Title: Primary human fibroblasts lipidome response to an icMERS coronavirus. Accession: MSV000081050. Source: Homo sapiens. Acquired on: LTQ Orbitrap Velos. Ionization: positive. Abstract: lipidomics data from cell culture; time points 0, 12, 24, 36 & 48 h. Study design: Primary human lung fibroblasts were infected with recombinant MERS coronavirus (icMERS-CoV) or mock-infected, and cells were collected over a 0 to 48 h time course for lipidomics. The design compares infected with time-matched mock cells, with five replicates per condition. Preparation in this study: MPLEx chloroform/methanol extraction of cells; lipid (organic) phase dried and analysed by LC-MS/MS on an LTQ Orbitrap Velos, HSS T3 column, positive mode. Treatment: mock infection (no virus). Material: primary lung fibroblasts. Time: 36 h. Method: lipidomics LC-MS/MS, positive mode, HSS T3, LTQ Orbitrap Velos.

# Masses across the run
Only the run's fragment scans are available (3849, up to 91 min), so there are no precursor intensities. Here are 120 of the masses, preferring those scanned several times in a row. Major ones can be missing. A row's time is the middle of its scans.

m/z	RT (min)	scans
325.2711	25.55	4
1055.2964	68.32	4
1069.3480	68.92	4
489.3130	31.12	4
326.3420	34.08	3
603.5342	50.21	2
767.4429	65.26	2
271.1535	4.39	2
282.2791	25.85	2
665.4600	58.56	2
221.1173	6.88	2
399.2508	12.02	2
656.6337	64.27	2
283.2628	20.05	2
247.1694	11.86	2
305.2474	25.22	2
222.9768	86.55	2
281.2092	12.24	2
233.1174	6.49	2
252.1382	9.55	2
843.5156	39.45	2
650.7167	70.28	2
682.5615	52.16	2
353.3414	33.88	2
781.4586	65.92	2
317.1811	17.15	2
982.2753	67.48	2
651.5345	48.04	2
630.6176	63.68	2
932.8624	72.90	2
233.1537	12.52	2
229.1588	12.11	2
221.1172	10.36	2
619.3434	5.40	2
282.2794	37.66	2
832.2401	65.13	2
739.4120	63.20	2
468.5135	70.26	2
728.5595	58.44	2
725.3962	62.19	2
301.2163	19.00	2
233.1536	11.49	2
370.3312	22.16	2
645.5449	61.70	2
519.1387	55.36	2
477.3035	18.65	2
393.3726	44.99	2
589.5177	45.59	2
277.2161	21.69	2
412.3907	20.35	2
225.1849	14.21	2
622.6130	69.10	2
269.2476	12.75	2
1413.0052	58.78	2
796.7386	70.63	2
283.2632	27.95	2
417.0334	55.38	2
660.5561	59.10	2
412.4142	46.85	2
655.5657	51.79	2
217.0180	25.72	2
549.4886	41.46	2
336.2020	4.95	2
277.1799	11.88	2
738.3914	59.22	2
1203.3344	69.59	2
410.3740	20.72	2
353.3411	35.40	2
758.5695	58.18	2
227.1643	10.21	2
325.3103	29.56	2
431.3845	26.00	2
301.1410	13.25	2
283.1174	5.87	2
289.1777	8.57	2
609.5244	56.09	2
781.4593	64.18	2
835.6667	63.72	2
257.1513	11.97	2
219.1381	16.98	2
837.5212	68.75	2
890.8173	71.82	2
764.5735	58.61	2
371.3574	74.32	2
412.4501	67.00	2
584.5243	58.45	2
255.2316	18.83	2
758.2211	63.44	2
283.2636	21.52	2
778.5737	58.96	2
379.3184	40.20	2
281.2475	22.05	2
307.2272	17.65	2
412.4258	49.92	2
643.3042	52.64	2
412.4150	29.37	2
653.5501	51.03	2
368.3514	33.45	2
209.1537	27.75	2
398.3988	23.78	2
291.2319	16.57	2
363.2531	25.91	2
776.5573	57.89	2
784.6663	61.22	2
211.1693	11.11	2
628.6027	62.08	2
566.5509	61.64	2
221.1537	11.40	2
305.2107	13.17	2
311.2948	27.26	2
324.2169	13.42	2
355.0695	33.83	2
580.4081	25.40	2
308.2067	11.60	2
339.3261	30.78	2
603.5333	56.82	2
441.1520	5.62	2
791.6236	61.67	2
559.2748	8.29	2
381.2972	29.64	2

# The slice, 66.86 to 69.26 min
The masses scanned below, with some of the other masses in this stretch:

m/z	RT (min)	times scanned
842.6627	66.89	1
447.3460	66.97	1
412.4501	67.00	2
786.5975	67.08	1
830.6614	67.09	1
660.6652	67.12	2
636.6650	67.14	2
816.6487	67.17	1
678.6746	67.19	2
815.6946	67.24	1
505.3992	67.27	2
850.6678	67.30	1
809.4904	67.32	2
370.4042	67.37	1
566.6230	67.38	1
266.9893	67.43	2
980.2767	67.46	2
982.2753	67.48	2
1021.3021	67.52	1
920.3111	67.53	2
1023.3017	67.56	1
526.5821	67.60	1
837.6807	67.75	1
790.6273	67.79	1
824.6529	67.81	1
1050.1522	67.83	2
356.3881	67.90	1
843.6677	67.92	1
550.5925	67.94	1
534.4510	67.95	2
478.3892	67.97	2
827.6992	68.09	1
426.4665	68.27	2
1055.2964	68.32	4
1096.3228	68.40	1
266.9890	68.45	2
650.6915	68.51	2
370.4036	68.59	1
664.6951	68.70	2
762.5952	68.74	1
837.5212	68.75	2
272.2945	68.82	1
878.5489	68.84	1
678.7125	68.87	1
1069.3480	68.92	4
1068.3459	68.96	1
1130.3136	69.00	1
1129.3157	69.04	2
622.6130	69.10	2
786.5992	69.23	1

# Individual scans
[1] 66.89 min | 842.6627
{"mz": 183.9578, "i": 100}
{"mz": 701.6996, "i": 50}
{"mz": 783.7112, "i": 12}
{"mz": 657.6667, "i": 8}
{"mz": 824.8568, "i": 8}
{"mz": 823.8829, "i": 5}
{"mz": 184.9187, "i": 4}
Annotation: Tentative composition C48H93NO8P+. Some main peaks are unassigned, so the spectrum may be mixed.

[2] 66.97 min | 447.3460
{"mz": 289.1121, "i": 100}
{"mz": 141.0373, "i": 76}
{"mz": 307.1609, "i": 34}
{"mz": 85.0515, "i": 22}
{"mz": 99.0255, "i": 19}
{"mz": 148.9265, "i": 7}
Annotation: Tentative composition C28H47O4+. A better scan would help confirm this. Some main peaks are unassigned, so the spectrum may be mixed.

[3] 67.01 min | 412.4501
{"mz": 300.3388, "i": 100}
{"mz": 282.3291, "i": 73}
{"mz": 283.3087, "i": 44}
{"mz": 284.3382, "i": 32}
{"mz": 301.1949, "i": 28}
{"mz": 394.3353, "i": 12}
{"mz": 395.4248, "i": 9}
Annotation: Ion formula C27H58NO+; adduct and structure open. A better scan would help confirm this.

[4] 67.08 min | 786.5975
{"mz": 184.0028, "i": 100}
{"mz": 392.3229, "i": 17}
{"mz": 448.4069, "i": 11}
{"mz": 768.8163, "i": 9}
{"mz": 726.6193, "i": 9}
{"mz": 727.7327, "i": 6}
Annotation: Tentative composition C44H85NO8P+. A better scan would help confirm this.

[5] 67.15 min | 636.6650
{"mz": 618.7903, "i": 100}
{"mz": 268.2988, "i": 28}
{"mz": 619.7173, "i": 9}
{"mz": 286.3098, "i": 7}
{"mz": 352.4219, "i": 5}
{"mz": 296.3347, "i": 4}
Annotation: Tentative composition C42H86NO2+. Some main peaks are unassigned, so the spectrum may be mixed.

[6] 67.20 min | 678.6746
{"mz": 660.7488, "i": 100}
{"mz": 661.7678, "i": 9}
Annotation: Tentative composition C44H88NO3+. A better scan would help confirm this. Some main peaks are unassigned, so the spectrum may be mixed.

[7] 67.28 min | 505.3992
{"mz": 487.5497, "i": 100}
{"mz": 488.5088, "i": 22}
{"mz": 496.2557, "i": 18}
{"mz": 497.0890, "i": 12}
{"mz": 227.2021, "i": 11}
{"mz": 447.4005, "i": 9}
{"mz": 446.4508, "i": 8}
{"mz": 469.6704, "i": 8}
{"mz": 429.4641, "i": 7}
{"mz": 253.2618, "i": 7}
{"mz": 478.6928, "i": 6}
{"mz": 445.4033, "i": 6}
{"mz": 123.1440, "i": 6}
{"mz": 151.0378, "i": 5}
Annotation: Tentative composition C30H53N2O4+. A better scan would help confirm this. Some main peaks are unassigned, so the spectrum may be mixed.

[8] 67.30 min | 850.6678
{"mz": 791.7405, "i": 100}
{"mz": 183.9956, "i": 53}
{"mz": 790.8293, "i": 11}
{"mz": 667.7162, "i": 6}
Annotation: Tentative composition C50H93NO7P+. Some main peaks are unassigned, so the spectrum may be mixed.

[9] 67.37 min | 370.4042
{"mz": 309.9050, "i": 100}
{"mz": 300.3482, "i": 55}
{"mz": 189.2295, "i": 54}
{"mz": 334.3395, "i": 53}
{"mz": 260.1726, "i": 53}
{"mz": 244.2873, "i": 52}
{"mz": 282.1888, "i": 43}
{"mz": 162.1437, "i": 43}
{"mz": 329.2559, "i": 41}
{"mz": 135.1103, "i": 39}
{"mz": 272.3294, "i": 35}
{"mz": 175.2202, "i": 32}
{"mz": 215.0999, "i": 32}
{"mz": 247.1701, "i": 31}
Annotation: Tentative composition C24H52NO+. A better scan would help confirm this. Some main peaks are unassigned, so the spectrum may be mixed.

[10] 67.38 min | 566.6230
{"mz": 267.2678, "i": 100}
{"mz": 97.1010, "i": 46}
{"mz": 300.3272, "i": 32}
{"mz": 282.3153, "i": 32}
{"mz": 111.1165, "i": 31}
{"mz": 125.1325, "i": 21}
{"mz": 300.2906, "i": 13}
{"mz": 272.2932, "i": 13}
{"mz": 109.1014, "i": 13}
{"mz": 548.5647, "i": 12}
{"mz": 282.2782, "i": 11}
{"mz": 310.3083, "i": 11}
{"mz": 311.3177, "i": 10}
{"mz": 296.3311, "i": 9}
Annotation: Tentative composition C38H80NO+. A better scan would help confirm this.
Peak assignments:
- 97.1010: C7H13+
- 109.1014: C8H13+
- 111.1165: C8H15+
- 125.1325: C9H17+
- 267.2678: C18H35O+
- 282.3153: C19H40N+
- 296.3311: C20H42N+
- 300.3272: C19H42NO+

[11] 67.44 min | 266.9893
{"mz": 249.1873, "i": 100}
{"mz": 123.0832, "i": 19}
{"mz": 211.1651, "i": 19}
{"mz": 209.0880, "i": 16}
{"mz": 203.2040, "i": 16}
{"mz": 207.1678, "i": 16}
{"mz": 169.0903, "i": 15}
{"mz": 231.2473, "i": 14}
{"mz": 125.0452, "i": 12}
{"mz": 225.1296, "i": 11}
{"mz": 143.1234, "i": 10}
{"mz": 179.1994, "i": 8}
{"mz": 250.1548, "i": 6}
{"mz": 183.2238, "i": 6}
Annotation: Reads as inorganic or metal-containing ion. A better scan would help confirm this.

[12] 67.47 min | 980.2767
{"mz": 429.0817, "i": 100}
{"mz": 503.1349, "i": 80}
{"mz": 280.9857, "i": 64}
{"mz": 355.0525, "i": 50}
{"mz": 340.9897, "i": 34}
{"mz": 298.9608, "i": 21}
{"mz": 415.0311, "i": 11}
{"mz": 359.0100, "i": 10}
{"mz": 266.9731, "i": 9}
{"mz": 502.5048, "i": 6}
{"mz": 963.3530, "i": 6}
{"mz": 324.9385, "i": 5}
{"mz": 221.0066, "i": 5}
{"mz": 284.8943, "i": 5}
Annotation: Reads as siloxane background ion. A better scan would help confirm this.

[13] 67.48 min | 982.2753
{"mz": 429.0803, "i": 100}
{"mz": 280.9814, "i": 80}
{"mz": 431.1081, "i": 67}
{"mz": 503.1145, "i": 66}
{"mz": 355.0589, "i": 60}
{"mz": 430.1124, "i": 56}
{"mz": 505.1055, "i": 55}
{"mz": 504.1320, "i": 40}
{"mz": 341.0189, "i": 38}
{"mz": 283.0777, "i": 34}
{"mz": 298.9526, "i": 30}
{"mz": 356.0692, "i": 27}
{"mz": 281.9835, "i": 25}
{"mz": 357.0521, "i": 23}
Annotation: Reads as siloxane background ion. A better scan would help confirm this.

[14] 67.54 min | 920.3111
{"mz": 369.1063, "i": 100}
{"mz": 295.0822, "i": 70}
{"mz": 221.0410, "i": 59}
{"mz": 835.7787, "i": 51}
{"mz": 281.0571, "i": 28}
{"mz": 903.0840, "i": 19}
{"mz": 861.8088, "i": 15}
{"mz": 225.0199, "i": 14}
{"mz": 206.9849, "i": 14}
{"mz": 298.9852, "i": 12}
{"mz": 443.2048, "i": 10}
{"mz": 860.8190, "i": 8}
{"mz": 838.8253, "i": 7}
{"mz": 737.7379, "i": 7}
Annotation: Reads as siloxane background ion. A better scan would help confirm this.

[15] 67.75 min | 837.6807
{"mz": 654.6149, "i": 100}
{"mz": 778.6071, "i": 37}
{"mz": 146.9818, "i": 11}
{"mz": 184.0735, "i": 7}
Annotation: Likely the lipid SM 42:1;O2 (C47H95N2O6P, [M+Na]+).
Peak assignments:
- 146.9818: C2H5NaO4P+
- 778.6071: C44H86NNaO6P+

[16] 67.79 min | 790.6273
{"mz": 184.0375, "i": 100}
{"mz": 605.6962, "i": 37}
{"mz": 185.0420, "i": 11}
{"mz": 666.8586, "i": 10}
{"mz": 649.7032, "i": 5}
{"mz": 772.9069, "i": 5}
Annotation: Tentative composition C44H89NO8P+. A better scan would help confirm this.
Peak assignments:
- 184.0375: C4H11NO5P+
- 605.6962: C43H89+

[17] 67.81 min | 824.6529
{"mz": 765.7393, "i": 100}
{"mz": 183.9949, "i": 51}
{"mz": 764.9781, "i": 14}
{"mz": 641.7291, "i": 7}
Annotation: Tentative composition C48H91NO7P+. A better scan would help confirm this. Some main peaks are unassigned, so the spectrum may be mixed.

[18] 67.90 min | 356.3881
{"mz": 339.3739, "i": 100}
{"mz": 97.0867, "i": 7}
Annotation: Tentative composition C23H50NO+. A better scan would help confirm this.

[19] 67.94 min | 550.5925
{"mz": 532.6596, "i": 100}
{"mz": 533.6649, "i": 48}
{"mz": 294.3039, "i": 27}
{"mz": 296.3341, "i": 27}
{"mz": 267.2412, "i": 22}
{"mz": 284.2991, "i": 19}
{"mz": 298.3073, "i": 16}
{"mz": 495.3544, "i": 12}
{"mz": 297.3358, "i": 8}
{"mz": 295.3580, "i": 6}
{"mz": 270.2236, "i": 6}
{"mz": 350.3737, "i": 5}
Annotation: Ion formula C37H76NO+; adduct and structure open. A better scan would help confirm this.

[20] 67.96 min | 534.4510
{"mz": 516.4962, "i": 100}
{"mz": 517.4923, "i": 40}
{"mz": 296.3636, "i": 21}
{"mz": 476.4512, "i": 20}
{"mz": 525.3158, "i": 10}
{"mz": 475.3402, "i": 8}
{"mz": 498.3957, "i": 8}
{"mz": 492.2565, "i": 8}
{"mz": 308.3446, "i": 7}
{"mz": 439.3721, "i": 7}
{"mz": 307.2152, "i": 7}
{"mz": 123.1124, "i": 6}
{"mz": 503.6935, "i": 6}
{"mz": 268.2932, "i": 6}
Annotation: Tentative composition C33H60NO4+. A better scan would help confirm this.

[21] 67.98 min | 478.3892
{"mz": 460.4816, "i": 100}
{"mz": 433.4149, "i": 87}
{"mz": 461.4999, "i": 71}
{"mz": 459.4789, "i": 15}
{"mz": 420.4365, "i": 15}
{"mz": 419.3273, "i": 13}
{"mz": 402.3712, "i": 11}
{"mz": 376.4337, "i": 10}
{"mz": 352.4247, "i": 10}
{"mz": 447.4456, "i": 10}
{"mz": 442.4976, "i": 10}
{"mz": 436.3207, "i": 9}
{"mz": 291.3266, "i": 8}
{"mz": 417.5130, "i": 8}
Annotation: Tentative composition C29H52NO4+.

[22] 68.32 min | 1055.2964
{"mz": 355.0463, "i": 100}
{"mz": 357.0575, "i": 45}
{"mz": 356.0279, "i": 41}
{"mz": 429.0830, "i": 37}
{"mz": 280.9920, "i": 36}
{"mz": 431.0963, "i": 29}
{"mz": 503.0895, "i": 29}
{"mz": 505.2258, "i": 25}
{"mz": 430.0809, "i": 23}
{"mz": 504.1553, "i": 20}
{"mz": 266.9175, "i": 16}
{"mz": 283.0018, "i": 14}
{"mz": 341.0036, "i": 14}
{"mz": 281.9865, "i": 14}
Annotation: Reads as siloxane background ion. A better scan would help confirm this.

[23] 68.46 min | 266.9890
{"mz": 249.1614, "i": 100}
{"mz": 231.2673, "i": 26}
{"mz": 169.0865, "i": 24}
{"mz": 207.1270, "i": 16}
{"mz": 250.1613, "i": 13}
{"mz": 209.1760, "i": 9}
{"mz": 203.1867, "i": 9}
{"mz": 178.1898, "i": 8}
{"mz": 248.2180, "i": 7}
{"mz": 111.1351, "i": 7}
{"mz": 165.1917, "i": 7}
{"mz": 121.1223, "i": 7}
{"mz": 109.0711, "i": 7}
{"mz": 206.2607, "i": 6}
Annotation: Reads as inorganic or metal-containing ion. A better scan would help confirm this.

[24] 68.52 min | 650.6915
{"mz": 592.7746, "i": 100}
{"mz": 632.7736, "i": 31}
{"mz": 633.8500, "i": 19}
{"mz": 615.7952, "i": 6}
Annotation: Reads as inorganic or metal-containing ion.

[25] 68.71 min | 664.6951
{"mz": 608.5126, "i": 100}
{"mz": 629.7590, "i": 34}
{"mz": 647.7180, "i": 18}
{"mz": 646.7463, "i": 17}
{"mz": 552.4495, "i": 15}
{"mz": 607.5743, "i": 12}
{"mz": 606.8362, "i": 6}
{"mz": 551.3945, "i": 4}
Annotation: Tentative composition C44H90NO2+. A better scan would help confirm this. Some main peaks are unassigned, so the spectrum may be mixed.

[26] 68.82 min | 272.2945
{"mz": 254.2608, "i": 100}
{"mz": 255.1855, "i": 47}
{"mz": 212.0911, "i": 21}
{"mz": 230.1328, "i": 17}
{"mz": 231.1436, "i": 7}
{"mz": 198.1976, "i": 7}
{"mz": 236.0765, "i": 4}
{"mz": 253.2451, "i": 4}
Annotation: Tentative composition C17H38NO+.

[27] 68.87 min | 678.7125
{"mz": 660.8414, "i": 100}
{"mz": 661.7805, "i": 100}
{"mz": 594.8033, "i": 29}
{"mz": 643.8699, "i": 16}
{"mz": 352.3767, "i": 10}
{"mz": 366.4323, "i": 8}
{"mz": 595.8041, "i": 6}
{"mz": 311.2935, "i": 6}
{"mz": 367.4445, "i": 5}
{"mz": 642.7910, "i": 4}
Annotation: Reads as inorganic or metal-containing ion.

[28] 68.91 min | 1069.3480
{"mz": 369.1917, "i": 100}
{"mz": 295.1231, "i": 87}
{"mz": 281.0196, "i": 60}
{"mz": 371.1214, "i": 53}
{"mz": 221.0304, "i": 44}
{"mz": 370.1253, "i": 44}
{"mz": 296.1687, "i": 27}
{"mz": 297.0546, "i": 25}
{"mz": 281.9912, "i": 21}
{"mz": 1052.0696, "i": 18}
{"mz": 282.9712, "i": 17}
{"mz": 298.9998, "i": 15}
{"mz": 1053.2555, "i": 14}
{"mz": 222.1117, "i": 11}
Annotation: Reads as siloxane background ion. A better scan would help confirm this.

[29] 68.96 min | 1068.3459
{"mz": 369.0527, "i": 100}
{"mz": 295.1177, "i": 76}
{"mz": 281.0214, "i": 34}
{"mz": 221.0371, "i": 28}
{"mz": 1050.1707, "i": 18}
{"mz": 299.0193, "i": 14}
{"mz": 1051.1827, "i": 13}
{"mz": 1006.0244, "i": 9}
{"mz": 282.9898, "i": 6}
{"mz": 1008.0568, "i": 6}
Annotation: Reads as siloxane background ion. A better scan would help confirm this.

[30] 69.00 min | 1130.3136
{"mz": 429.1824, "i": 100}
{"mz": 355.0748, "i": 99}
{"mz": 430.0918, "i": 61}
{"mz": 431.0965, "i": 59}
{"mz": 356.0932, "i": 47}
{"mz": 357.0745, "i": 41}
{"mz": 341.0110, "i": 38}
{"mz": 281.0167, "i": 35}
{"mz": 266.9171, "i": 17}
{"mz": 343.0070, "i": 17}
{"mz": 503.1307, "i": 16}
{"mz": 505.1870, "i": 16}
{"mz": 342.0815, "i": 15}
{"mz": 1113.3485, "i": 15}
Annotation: Reads as siloxane background ion. A better scan would help confirm this.

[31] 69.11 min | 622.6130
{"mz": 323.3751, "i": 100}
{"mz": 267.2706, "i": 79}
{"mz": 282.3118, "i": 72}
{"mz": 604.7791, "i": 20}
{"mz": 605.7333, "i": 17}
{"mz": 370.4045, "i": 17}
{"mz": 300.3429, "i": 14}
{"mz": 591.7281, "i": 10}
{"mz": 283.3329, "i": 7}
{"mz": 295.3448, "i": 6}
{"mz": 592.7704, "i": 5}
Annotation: Tentative composition C40H80NO3+. A better scan would help confirm this.

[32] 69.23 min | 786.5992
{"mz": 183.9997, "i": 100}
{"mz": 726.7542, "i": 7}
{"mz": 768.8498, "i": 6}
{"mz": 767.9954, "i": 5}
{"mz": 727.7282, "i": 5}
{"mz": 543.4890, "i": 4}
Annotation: Tentative composition C44H85NO8P+. Class: Glycerophospholipids.
Peak assignments:
- 183.9997: C3H7NO6P+
- 543.4890: C33H68O3P+

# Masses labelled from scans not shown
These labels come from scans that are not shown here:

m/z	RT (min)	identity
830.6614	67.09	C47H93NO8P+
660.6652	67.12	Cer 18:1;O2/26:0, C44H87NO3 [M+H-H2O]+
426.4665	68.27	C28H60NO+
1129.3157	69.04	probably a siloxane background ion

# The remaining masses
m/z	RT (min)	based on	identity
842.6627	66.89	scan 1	tentatively C48H93NO8P+ (the spectrum may be mixed)
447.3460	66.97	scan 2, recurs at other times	tentatively C28H47O4+ (the spectrum may be mixed) (perhaps background, or a peak's tail)
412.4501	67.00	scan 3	probably C27H58NO+
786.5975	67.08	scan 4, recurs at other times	tentatively C44H85NO8P+ (perhaps background, or a peak's tail)
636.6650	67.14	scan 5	tentatively C42H86NO2+ (the spectrum may be mixed)
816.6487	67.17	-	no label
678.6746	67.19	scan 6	tentatively C44H88NO3+ (the spectrum may be mixed)
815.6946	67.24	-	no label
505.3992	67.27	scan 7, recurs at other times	tentatively C30H53N2O4+ (the spectrum may be mixed) (perhaps background, or a peak's tail)
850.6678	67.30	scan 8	tentatively C50H93NO7P+ (the spectrum may be mixed)
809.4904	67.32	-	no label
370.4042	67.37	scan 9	tentatively C24H52NO+ (the spectrum may be mixed)
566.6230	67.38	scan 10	tentatively C38H80NO+
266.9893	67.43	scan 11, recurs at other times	probably an inorganic or metal-containing ion (perhaps background, or a peak's tail)
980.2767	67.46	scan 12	probably a siloxane background ion
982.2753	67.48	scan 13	probably a siloxane background ion
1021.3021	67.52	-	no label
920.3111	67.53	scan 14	probably a siloxane background ion
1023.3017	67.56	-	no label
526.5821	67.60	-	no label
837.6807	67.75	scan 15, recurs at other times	likely SM 42:1;O2, C47H95N2O6P [M+Na]+ (perhaps background, or a peak's tail)
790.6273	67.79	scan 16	tentatively C44H89NO8P+
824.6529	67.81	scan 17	tentatively C48H91NO7P+ (the spectrum may be mixed)
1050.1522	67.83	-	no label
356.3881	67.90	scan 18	tentatively C23H50NO+
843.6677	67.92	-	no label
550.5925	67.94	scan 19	probably C37H76NO+
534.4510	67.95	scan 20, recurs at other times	tentatively C33H60NO4+ (perhaps background, or a peak's tail)
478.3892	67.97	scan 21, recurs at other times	tentatively C29H52NO4+ (perhaps background, or a peak's tail)
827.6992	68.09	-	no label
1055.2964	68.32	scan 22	probably a siloxane background ion
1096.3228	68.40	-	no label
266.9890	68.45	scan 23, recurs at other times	probably an inorganic or metal-containing ion (perhaps background, or a peak's tail)
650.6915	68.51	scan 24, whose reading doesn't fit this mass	no label
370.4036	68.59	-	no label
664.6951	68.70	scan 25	tentatively C44H90NO2+ (the spectrum may be mixed)
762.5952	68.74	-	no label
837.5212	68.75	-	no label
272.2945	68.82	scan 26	tentatively C17H38NO+
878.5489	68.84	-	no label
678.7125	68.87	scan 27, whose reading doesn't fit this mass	no label
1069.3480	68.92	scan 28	probably a siloxane background ion
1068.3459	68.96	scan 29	probably a siloxane background ion
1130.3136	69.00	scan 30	probably a siloxane background ion
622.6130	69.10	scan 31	tentatively C40H80NO3+
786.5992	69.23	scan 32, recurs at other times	tentatively C44H85NO8P+ (perhaps background, or a peak's tail)